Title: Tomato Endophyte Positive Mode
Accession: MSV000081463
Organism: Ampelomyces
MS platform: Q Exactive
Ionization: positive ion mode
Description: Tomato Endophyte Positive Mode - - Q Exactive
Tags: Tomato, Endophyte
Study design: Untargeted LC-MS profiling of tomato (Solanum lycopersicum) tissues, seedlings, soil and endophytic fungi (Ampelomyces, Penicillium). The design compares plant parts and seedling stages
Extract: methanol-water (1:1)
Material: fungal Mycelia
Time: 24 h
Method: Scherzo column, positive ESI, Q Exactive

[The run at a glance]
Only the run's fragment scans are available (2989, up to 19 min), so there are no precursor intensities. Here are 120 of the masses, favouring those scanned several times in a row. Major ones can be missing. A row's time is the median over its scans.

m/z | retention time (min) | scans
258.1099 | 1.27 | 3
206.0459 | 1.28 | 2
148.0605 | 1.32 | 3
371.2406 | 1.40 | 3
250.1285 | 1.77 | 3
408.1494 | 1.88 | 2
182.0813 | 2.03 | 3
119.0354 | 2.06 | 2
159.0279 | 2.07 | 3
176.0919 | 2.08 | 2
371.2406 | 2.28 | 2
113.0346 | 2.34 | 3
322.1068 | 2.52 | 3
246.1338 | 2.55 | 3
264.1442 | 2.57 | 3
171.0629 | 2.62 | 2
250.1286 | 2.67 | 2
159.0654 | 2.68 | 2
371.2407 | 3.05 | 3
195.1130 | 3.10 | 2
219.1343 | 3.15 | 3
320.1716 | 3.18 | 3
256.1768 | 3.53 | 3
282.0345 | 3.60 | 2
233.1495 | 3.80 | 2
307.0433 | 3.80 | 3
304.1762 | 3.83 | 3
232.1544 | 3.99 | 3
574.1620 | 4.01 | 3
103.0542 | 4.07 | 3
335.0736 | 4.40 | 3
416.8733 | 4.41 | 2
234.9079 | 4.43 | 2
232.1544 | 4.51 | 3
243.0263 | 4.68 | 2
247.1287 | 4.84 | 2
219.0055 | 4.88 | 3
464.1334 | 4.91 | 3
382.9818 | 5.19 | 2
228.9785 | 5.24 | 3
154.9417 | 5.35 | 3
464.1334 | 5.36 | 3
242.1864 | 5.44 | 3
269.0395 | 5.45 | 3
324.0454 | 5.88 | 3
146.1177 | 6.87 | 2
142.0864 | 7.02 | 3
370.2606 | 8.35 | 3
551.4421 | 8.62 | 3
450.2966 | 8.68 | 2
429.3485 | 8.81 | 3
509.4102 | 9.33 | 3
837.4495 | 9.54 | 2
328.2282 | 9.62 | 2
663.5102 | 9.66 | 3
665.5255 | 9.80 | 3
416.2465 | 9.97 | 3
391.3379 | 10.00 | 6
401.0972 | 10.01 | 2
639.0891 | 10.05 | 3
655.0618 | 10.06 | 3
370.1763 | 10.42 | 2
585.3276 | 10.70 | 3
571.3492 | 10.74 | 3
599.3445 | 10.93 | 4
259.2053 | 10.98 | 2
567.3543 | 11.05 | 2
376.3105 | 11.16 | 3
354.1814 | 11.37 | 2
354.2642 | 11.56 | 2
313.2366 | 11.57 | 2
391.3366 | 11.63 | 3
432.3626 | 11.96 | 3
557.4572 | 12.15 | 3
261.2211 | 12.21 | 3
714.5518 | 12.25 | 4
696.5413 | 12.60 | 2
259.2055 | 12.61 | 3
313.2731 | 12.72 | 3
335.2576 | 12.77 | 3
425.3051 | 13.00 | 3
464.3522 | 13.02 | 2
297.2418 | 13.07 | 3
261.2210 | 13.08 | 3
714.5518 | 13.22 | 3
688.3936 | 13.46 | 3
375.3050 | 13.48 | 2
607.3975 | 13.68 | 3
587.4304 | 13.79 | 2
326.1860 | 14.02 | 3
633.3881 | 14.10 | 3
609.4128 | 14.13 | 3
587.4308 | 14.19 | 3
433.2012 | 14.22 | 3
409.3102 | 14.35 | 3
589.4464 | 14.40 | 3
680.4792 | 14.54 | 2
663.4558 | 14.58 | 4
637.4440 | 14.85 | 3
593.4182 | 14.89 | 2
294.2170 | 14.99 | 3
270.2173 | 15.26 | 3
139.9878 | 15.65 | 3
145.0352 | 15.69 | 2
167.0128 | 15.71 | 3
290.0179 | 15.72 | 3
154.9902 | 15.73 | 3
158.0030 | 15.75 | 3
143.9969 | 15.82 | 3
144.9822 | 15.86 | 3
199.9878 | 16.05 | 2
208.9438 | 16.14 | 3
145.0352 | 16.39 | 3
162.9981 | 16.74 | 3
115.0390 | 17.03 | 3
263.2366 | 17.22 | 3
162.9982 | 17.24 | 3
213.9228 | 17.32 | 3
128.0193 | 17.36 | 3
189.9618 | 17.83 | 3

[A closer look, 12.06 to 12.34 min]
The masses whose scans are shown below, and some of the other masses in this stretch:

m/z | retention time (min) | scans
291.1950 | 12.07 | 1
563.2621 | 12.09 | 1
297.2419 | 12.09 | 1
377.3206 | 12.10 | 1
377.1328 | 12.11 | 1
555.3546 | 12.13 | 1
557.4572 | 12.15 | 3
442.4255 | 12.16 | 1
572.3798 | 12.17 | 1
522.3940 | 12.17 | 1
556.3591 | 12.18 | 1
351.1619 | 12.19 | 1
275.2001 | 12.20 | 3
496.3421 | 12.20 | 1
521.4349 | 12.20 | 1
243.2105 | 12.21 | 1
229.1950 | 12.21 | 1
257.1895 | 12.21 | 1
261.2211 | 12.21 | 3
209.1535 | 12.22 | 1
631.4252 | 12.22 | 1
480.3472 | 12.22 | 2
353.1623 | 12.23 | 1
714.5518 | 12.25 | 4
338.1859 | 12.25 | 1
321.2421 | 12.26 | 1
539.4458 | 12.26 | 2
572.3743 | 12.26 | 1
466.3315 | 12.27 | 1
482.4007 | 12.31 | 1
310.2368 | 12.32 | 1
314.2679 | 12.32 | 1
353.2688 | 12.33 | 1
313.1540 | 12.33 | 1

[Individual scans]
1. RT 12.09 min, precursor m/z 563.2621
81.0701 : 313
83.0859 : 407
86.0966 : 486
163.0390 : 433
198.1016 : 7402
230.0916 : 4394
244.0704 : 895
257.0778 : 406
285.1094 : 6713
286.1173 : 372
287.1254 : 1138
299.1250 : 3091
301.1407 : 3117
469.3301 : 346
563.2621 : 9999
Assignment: Low-mass fragments fit 86.0966 C5H12N+, 83.0859 C6H11+.

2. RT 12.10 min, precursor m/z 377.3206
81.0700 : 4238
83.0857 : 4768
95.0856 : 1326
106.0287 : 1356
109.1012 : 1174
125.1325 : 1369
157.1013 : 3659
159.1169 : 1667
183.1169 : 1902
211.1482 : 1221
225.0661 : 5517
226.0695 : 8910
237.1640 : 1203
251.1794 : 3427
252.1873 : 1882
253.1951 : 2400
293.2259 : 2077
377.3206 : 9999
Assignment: Ion formula C28H41+; adduct and structure open. (p = 0.94). Likely class: Steroids and steroid derivatives.
Structure candidates, most likely first:
CC(C)C(C)C=CC(C)C1CCC2C3=CC=C4C=CCCC4(C)C3=CCC21C as [M+H]+ 10%
1alpha-hydroxyvitamin D2, C=C1C(=CC=C2CCCC3(C)C2CCC3C(C)C=CC(C)C(C)C)CC(O)CC1O as [M+H-2H2O]+ 3%
something else 87%
Peaks:
81.0700 C6H9+
83.0857 C6H11+
95.0856 C7H11+
109.1012 C8H13+
125.1325 C9H17+
157.1013 C12H13+
159.1169 C12H15+
183.1169 C14H15+
211.1482 C16H19+
237.1640 C18H21+
251.1794 C19H23+
252.1873 C19H24+•
253.1951 C19H25+
293.2259 C22H29+ (loss of C6H12)
377.3206 C28H41+ (precursor)

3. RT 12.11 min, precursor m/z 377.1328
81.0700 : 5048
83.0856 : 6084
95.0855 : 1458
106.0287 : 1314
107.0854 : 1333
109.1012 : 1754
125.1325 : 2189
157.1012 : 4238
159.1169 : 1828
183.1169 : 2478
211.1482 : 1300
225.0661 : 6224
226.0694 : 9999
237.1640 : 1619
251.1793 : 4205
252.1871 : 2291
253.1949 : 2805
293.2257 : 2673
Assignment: Low-mass fragments fit 159.1169 C12H15+, 157.1012 C12H13+, 125.1325 C9H17+, 109.1012 C8H13+, 107.0854 C8H11+, 95.0855 C7H11+, 83.0856 C6H11+, 81.0700 C6H9+.

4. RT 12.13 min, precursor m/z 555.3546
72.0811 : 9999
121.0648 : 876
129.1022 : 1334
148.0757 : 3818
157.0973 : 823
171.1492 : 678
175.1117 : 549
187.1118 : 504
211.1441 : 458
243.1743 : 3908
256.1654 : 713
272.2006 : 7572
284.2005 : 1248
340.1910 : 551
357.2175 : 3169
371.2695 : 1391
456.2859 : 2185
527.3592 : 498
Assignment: Low-mass fragments fit 171.1492 C9H19N2O+, 157.0973 C7H13N2O2+, 129.1022 C6H13N2O+, 121.0648 C8H9O+, 72.0811 C4H10N+. Candidate ion formulas, none certain: C31H47N4O5+ 0.11.

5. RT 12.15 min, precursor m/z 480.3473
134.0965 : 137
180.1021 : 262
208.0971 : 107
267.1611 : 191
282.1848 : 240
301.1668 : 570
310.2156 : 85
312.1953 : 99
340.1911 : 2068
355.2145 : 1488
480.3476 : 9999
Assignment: Ion formula probably C31H46NO3+. (p = 0.53).
Peaks:
134.0965 C9H12N+
180.1021 C10H14NO2+
208.0971 C11H14NO3+
282.1848 C19H24NO+
301.1668 C18H23NO3+•
310.2156 C21H28NO+
312.1953 C20H26NO2+
340.1911 C21H26NO3+
355.2145 C22H29NO3+•
480.3476 C31H46NO3+ (precursor)

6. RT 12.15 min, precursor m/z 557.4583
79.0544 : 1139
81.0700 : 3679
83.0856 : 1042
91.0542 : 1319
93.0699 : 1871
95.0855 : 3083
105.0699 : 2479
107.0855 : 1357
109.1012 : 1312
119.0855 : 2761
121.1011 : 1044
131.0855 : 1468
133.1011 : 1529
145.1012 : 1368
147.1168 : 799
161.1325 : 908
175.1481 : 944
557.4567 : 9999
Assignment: Ion formula probably C36H61O4+. (p = 0.70).
Peaks:
79.0544 C6H7+
81.0700 C6H9+
83.0856 C6H11+
91.0542 C7H7+
93.0699 C7H9+
95.0855 C7H11+
105.0699 C8H9+
107.0855 C8H11+
109.1012 C8H13+
119.0855 C9H11+
121.1011 C9H13+
131.0855 C10H11+
133.1011 C10H13+
145.1012 C11H13+
147.1168 C11H15+
161.1325 C12H17+
175.1481 C13H19+
557.4567 C36H61O4+ (precursor)

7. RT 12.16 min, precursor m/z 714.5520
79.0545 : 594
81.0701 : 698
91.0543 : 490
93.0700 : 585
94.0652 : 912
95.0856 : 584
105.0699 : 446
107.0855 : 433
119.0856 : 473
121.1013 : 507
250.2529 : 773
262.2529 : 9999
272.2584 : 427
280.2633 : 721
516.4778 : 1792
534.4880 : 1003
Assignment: A weak lead: HexCer 34:2;O3, C40H75NO9, [M+H]+. (p = 0.62).
Peaks:
79.0545 C6H7+
81.0701 C6H9+
91.0543 C7H7+
93.0700 C7H9+
94.0652 C6H8N+
95.0856 C7H11+
105.0699 C8H9+
107.0855 C8H11+
119.0856 C9H11+
121.1013 C9H13+
250.2529 C17H32N+
262.2529 C18H32N+
272.2584 C16H34NO2+
280.2633 C18H34NO+
516.4778 C34H62NO2+
534.4880 C34H64NO3+

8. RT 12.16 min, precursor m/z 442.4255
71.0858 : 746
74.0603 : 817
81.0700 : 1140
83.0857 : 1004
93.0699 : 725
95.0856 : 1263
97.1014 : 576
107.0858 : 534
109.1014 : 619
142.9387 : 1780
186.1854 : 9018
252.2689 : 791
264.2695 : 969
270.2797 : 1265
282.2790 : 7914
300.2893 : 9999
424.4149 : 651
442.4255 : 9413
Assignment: Likely the lipid Cer 27:0;O2 (C27H55NO3, [M+H]+). (p = 0.72).
Peaks:
71.0858 C5H11+
74.0603 C3H8NO+
81.0700 C6H9+
83.0857 C6H11+
93.0699 C7H9+
95.0856 C7H11+
97.1014 C7H13+
107.0858 C8H11+
109.1014 C8H13+
186.1854 C11H24NO+
252.2689 C17H34N+
270.2797 C17H36NO+
282.2790 C18H36NO+
300.2893 C18H38NO2+
424.4149 C27H54NO2+ (loss of H2O)
442.4255 C27H56NO3+ (precursor)

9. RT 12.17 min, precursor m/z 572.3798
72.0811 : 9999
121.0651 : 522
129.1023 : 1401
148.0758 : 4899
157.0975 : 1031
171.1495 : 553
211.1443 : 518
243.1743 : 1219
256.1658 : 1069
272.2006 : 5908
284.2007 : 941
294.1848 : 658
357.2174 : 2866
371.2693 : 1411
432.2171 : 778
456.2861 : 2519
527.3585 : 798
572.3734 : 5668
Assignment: Low-mass fragments fit 171.1495 C9H19N2O+, 157.0975 C7H13N2O2+, 129.1023 C6H13N2O+, 121.0651 C8H9O+, 72.0811 C4H10N+. Candidate ion formulas, none certain: C31H50N5O5+ 0.21.

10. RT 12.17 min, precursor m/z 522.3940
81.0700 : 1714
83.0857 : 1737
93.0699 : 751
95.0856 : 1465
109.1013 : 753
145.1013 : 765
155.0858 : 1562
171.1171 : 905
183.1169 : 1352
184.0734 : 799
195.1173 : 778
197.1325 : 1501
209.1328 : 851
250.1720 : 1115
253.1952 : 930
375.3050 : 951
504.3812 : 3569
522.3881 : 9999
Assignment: Candidate ion formulas, none certain: C27H57NO6P+ 0.75. If right, neutral C27H56NO6P, [M+H]+. Under C27H57NO6P+: assigned product ions: 504.3812 C27H55NO5P+, 253.1952 C19H25+, 209.1328 C16H17+, 197.1325 C15H17+, 195.1173 C15H15+, 184.0734 C5H15NO4P+, 183.1169 C14H15+, 171.1171 C13H15+, 155.0858 C12H11+, 145.1013 C11H13+, 109.1013 C8H13+, 95.0856 C7H11+, 93.0699 C7H9+, 83.0857 C6H11+, 81.0700 C6H9+.

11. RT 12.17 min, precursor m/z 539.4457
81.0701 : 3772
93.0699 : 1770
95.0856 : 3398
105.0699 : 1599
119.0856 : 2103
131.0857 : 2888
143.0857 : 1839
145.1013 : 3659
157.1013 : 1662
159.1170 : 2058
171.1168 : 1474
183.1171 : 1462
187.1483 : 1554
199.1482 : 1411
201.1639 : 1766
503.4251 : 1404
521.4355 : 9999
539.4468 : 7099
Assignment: Ion formula probably C36H59O3+. (p = 0.78).
Peaks:
81.0701 C6H9+
93.0699 C7H9+
95.0856 C7H11+
105.0699 C8H9+
119.0856 C9H11+
131.0857 C10H11+
143.0857 C11H11+
145.1013 C11H13+
157.1013 C12H13+
159.1170 C12H15+
171.1168 C13H15+
183.1171 C14H15+
187.1483 C14H19+
199.1482 C15H19+
201.1639 C15H21+
503.4251 C36H55O+ (loss of 2 H2O)
521.4355 C36H57O2+ (loss of H2O)
539.4468 C36H59O3+ (precursor)

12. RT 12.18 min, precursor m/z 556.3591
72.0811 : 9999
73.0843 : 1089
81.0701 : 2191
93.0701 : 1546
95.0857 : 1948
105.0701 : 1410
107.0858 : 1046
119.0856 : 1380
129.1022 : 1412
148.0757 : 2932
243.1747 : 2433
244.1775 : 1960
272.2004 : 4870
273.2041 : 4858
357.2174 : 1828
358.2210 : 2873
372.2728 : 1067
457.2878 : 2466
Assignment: Low-mass fragments fit 129.1022 C6H13N2O+, 119.0856 C9H11+, 107.0858 C8H11+, 105.0701 C8H9+, 95.0857 C7H11+, 93.0701 C7H9+, 81.0701 C6H9+, 72.0811 C4H10N+.

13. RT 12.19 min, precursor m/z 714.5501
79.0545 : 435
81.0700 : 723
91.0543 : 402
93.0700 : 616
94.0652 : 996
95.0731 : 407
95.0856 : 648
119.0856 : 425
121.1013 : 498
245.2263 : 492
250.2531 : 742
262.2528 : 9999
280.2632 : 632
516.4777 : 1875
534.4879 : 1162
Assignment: A weak lead: HexCer 34:2;O3, C40H75NO9, [M+H]+. (p = 0.62).
Peaks:
79.0545 C6H7+
81.0700 C6H9+
91.0543 C7H7+
93.0700 C7H9+
94.0652 C6H8N+
95.0856 C7H11+
119.0856 C9H11+
121.1013 C9H13+
245.2263 C18H29+
250.2531 C17H32N+
262.2528 C18H32N+
280.2632 C18H34NO+
516.4777 C34H62NO2+
534.4879 C34H64NO3+

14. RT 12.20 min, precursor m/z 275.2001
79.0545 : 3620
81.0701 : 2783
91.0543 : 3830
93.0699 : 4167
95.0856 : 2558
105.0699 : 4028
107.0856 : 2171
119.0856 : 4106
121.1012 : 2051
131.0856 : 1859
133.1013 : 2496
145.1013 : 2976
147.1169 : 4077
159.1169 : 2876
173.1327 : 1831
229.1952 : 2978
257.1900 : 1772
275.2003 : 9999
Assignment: Ion formula C18H27O2+; adduct and structure open. (p = 1.00). Likely class: Fatty Acyls.
Peaks:
79.0545 C6H7+
81.0701 C6H9+
91.0543 C7H7+
93.0699 C7H9+
95.0856 C7H11+
105.0699 C8H9+
107.0856 C8H11+
119.0856 C9H11+
121.1012 C9H13+
131.0856 C10H11+
133.1013 C10H13+
145.1013 C11H13+
147.1169 C11H15+
159.1169 C12H15+
173.1327 C13H17+
229.1952 C17H25+ (loss of CH2O2)
257.1900 C18H25O+ (loss of H2O)
275.2003 C18H27O2+ (precursor)

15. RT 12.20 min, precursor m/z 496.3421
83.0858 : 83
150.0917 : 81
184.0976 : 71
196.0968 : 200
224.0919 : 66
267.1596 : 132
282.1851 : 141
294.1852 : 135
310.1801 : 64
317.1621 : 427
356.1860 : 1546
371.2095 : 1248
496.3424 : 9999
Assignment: Formula C31H45NO4 ([M+H]+), rings plus double bonds: 10. No structure assigned.
Peaks:
83.0858 C6H11+
150.0917 C9H12NO+
184.0976 C9H14NO3+
196.0968 C10H14NO3+
224.0919 C11H14NO4+
267.1596 C15H23O4+
282.1851 C19H24NO+
294.1852 C20H24NO+
310.1801 C20H24NO2+
317.1621 C18H23NO4+•
356.1860 C21H26NO4+
371.2095 C22H29NO4+•
496.3424 C31H46NO4+ (precursor)

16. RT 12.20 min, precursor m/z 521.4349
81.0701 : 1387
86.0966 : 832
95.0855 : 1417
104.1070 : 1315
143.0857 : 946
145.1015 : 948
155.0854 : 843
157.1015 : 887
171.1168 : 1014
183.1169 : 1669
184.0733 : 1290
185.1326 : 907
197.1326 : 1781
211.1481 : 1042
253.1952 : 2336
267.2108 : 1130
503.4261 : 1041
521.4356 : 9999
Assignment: Mass differences fit H2O to 503.4261. Low-mass fragments fit 171.1168 C13H15+, 157.1015 C12H13+, 155.0854 C12H11+, 145.1015 C11H13+, 143.0857 C11H11+, 104.1070 C5H14NO+, 95.0855 C7H11+, 86.0966 C5H12N+, 81.0701 C6H9+. Often a marker: 104.1070 (choline); isomers are possible.

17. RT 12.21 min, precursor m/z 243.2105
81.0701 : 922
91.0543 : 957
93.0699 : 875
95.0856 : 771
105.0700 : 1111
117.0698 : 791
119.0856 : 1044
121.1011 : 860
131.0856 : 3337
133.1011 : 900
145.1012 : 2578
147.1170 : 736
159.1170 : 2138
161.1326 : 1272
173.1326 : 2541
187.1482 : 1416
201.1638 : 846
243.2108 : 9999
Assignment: Ion formula C18H27+; adduct and structure open. (p = 1.00).
Structure candidates for C18H28O [M+H-H2O]+, most likely first:
CCC=CCC=CCC=CC=CC(O)CC=CCC (in silico) 4%
CCC=CCC=CC=CC(O)CC=CCC=CCC (in silico) 3%
CCC=CCC=CCC=CCC=CC=CC(O)CC (in silico) 3%
something else 90%
Peaks:
81.0701 C6H9+
91.0543 C7H7+
93.0699 C7H9+
95.0856 C7H11+
105.0700 C8H9+
117.0698 C9H9+
119.0856 C9H11+
121.1011 C9H13+
131.0856 C10H11+
133.1011 C10H13+
145.1012 C11H13+ (loss of C7H14)
147.1170 C11H15+ (loss of C7H12)
159.1170 C12H15+ (loss of C6H12)
161.1326 C12H17+ (loss of C6H10)
173.1326 C13H17+ (loss of C5H10)
187.1482 C14H19+ (loss of C4H8)
201.1638 C15H21+ (loss of C3H6)
243.2108 C18H27+ (precursor)

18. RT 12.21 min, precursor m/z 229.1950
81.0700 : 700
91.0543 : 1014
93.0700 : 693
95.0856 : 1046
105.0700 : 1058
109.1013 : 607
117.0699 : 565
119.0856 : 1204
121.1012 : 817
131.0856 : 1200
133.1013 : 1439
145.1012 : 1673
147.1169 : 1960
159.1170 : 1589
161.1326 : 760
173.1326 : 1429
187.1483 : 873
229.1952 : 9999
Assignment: Ion formula C17H25+; adduct and structure open. (p = 0.98).
Peaks:
81.0700 C6H9+
91.0543 C7H7+
93.0700 C7H9+
95.0856 C7H11+
105.0700 C8H9+
109.1013 C8H13+
117.0699 C9H9+
119.0856 C9H11+
121.1012 C9H13+
131.0856 C10H11+ (loss of C7H14)
133.1013 C10H13+ (loss of C7H12)
145.1012 C11H13+ (loss of C6H12)
147.1169 C11H15+ (loss of C6H10)
159.1170 C12H15+ (loss of C5H10)
161.1326 C12H17+ (loss of C5H8)
173.1326 C13H17+ (loss of C4H8)
187.1483 C14H19+ (loss of C3H6)
229.1952 C17H25+ (precursor)

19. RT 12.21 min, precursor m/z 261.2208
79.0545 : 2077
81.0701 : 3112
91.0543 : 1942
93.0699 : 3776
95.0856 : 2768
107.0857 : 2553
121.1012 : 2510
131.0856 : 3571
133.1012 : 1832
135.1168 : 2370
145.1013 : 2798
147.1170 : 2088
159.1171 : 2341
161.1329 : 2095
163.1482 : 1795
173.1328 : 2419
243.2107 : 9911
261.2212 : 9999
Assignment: A weak lead: FA 18:3, C18H30O2, [M+H-H2O]+. (p = 0.54).
Peaks:
79.0545 C6H7+
81.0701 C6H9+
91.0543 C7H7+
93.0699 C7H9+
95.0856 C7H11+
107.0857 C8H11+
121.1012 C9H13+
131.0856 C10H11+
133.1012 C10H13+
135.1168 C10H15+
145.1013 C11H13+
147.1170 C11H15+
159.1171 C12H15+
161.1329 C12H17+
163.1482 C12H19+ (loss of C6H10O)
173.1328 C13H17+ (loss of C5H12O)
243.2107 C18H27+ (loss of H2O)
261.2212 C18H29O+ (precursor)

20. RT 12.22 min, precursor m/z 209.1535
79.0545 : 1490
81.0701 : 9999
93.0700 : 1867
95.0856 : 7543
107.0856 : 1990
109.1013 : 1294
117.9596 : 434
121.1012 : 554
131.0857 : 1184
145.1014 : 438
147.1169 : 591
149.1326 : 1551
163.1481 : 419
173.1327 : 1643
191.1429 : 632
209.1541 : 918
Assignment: Ion formula C13H21O2+; adduct and structure open. (p = 1.00).
Peaks:
79.0545 C6H7+
81.0701 C6H9+
93.0700 C7H9+
95.0856 C7H11+
107.0856 C8H11+
109.1013 C8H13+
121.1012 C9H13+ (loss of C4H8O2)
131.0857 C10H11+
145.1014 C11H13+
147.1169 C11H15+ (loss of C2H6O2)
149.1326 C11H17+ (loss of C2H4O2)
163.1481 C12H19+ (loss of CH2O2)
173.1327 C13H17+ (loss of 2 H2O)
191.1429 C13H19O+ (loss of H2O)
209.1541 C13H21O2+ (precursor)

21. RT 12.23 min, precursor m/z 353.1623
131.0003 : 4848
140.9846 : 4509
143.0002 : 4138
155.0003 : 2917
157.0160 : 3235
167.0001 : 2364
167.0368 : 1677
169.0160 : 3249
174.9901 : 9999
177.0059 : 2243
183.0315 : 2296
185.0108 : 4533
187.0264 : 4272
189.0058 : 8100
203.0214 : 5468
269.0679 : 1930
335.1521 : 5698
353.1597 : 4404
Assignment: Mass differences fit H2O to 335.1521. Candidate ion formulas, none certain: C17H26N2O4P+ 0.57; C16H22FN4O4+ 0.41. If right, neutral C17H25N2O4P, [M+H]+. Under C17H26N2O4P+: peaks explained: 335.1521 C17H24N2O3P+, 269.0679 C11H14N2O4P+, 203.0214 C6H8N2O4P+, 189.0058 C5H6N2O4P+, 187.0264 C6H8N2O3P+, 185.0108 C6H6N2O3P+, 177.0059 C4H6N2O4P+, 174.9901 C4H4N2O4P+.

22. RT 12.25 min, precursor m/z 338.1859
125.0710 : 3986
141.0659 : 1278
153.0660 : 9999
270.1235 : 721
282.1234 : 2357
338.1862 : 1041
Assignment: Ion C20H24N3O2+, likely [M+H]+ of C20H23N3O2; structure open. (p = 0.79).
Structure candidates for C20H23N3O2 [M+H]+, most likely first:
Astepyrazinol A, COc1nc(C)c(=O)[nH]c1Cc1c[nH]c2c(CC=C(C)C)cccc12 50%
something else 50%
Peaks:
125.0710 C6H9N2O+
141.0659 C6H9N2O2+
153.0660 C7H9N2O2+
270.1235 C15H16N3O2+ (loss of C5H8)
282.1234 C16H16N3O2+ (loss of C4H8)
338.1862 C20H24N3O2+ (precursor)

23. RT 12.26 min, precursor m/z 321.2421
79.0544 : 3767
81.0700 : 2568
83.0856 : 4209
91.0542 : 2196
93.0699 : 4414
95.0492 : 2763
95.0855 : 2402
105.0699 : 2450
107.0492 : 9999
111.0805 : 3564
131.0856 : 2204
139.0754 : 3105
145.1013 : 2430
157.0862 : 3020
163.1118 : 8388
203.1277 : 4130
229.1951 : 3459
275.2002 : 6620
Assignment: Ion C20H33O3+, likely [M+H]+ of C20H32O3; structure open. (p = 0.78).
Peaks:
79.0544 C6H7+
81.0700 C6H9+
83.0856 C6H11+
91.0542 C7H7+
93.0699 C7H9+
95.0492 C6H7O+
95.0855 C7H11+
105.0699 C8H9+
107.0492 C7H7O+
111.0805 C7H11O+
131.0856 C10H11+
139.0754 C8H11O2+
145.1013 C11H13+
157.0862 C8H13O3+
163.1118 C11H15O+
229.1951 C17H25+ (loss of C3H8O3)
275.2002 C18H27O2+ (loss of C2H6O)

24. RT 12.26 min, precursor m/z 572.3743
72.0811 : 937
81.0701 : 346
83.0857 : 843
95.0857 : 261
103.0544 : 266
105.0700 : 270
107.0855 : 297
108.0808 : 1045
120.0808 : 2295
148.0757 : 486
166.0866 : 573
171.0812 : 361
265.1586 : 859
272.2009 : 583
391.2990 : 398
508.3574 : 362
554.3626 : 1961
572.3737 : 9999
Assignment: Ion formula probably C37H50NO4+. (p = 0.64).
Peaks:
72.0811 C4H10N+
81.0701 C6H9+
83.0857 C6H11+
95.0857 C7H11+
103.0544 C8H7+
105.0700 C8H9+
107.0855 C8H11+
108.0808 C7H10N+
120.0808 C8H10N+
148.0757 C9H10NO+
166.0866 C9H12NO2+
171.0812 C12H11O+
265.1586 C19H21O+
272.2009 C18H26NO+
391.2990 C28H39O+
508.3574 C36H46NO+ (loss of CH2O2 + H2O)
554.3626 C37H48NO3+ (loss of H2O)
572.3737 C37H50NO4+ (precursor)

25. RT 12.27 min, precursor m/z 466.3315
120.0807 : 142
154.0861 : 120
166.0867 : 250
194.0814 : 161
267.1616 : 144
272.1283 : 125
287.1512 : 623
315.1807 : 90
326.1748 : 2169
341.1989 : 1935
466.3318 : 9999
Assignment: Candidate ion formulas, none certain: C30H44NO3+ 0.87. If right, neutral C30H43NO3, [M+H]+. Under C30H44NO3+: peaks explained: 326.1748 C20H24NO3+, 272.1283 C16H18NO3+, 194.0814 C10H12NO3+, 166.0867 C9H12NO2+, 154.0861 C8H12NO2+, 120.0807 C8H10N+.

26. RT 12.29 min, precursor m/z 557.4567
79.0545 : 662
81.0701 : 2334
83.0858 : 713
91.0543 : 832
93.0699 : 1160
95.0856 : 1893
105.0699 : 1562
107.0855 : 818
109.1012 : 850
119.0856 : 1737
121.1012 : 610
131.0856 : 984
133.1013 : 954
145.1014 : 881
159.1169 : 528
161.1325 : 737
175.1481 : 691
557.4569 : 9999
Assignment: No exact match. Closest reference: DG 36:6 ([M+H]+ 613.4827), shifted by -56.0262 (-C3H4O). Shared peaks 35, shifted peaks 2. Ion C36H61O4+, neutral C36H60O4. The scaffold is a hypothesis.
Peaks:
79.0545 C6H7+
81.0701 C6H9+
83.0858 C6H11+
91.0543 C7H7+
93.0699 C7H9+
95.0856 C7H11+
105.0699 C8H9+
107.0855 C8H11+
109.1012 C8H13+
119.0856 C9H11+
121.1012 C9H13+
131.0856 C10H11+
133.1013 C10H13+
145.1014 C11H13+
159.1169 C12H15+
161.1325 C12H17+
175.1481 C13H19+
557.4569 C36H61O4+ (precursor)

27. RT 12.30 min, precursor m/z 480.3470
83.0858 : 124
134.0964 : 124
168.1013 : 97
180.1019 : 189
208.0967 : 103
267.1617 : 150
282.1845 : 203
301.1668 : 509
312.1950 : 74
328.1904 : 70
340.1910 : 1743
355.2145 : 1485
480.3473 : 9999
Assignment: Ion formula probably C31H46NO3+. (p = 0.53).
Peaks:
83.0858 C6H11+
134.0964 C9H12N+
168.1013 C9H14NO2+
180.1019 C10H14NO2+
208.0967 C11H14NO3+
282.1845 C19H24NO+
301.1668 C18H23NO3+•
312.1950 C20H26NO2+
328.1904 C20H26NO3+
340.1910 C21H26NO3+
355.2145 C22H29NO3+•
480.3473 C31H46NO3+ (precursor)

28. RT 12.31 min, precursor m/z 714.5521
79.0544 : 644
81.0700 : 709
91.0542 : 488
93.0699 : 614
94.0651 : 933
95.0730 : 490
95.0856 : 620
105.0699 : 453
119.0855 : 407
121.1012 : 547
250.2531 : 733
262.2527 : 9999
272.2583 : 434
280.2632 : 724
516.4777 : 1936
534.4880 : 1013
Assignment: A weak lead: HexCer 34:2;O3, C40H75NO9, [M+H]+. (p = 0.62).
Peaks:
79.0544 C6H7+
81.0700 C6H9+
91.0542 C7H7+
93.0699 C7H9+
94.0651 C6H8N+
95.0856 C7H11+
105.0699 C8H9+
119.0855 C9H11+
121.1012 C9H13+
250.2531 C17H32N+
262.2527 C18H32N+
272.2583 C16H34NO2+
280.2632 C18H34NO+
516.4777 C34H62NO2+
534.4880 C34H64NO3+

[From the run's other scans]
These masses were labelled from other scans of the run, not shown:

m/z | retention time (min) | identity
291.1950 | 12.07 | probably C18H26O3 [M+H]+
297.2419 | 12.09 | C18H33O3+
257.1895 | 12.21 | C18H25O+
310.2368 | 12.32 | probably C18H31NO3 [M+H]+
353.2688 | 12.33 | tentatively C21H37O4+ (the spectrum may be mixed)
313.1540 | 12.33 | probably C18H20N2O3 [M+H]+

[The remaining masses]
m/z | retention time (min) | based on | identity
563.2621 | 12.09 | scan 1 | not assigned
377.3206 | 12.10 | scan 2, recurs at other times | C28H41+ (perhaps background, or a peak's tail)
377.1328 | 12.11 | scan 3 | not assigned
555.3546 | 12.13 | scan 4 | not assigned
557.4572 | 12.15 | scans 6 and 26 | probably C36H60O4 [M+H]+
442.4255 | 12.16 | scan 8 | likely Cer 27:0;O2, C27H55NO3 [M+H]+
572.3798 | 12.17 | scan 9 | not assigned
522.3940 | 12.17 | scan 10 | not assigned
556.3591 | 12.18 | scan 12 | not assigned
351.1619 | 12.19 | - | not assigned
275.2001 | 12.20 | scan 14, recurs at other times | C18H27O2+ (perhaps background, or a peak's tail)
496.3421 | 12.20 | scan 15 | probably C31H45NO4 [M+H]+
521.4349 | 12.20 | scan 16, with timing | probably [M+H-2H2O]+ of the molecule that gives 557.4572 (C36H60O4)
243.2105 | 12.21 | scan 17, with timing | probably [M+H-2H2O]+ of the molecule that gives 261.2211 (tentatively FA 18:3)
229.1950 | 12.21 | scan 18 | C17H25+
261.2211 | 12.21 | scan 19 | tentatively FA 18:3, C18H30O2 [M+H-H2O]+
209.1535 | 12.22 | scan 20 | C13H21O2+
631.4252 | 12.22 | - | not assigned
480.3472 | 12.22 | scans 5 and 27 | tentatively C31H46NO3+
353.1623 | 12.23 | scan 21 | not assigned
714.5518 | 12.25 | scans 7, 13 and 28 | tentatively HexCer 34:2;O3, C40H75NO9 [M+H]+
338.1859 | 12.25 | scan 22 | probably C20H23N3O2 [M+H]+
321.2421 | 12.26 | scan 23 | probably C20H32O3 [M+H]+
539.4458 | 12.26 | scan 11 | tentatively C36H59O3+
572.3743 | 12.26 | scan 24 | tentatively C37H50NO4+
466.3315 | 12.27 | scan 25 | not assigned
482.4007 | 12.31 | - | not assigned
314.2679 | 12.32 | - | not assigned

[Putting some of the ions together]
- At 12.15 min, 2 masses probably come from one molecule, C36H60O4: 557.4572 [M+H]+ and 521.4349 [M+H-2H2O]+.
- At 12.21 min, 2 masses probably come from one molecule, tentatively FA 18:3 (C18H30O2): 261.2211 [M+H-H2O]+ and 243.2105 [M+H-2H2O]+.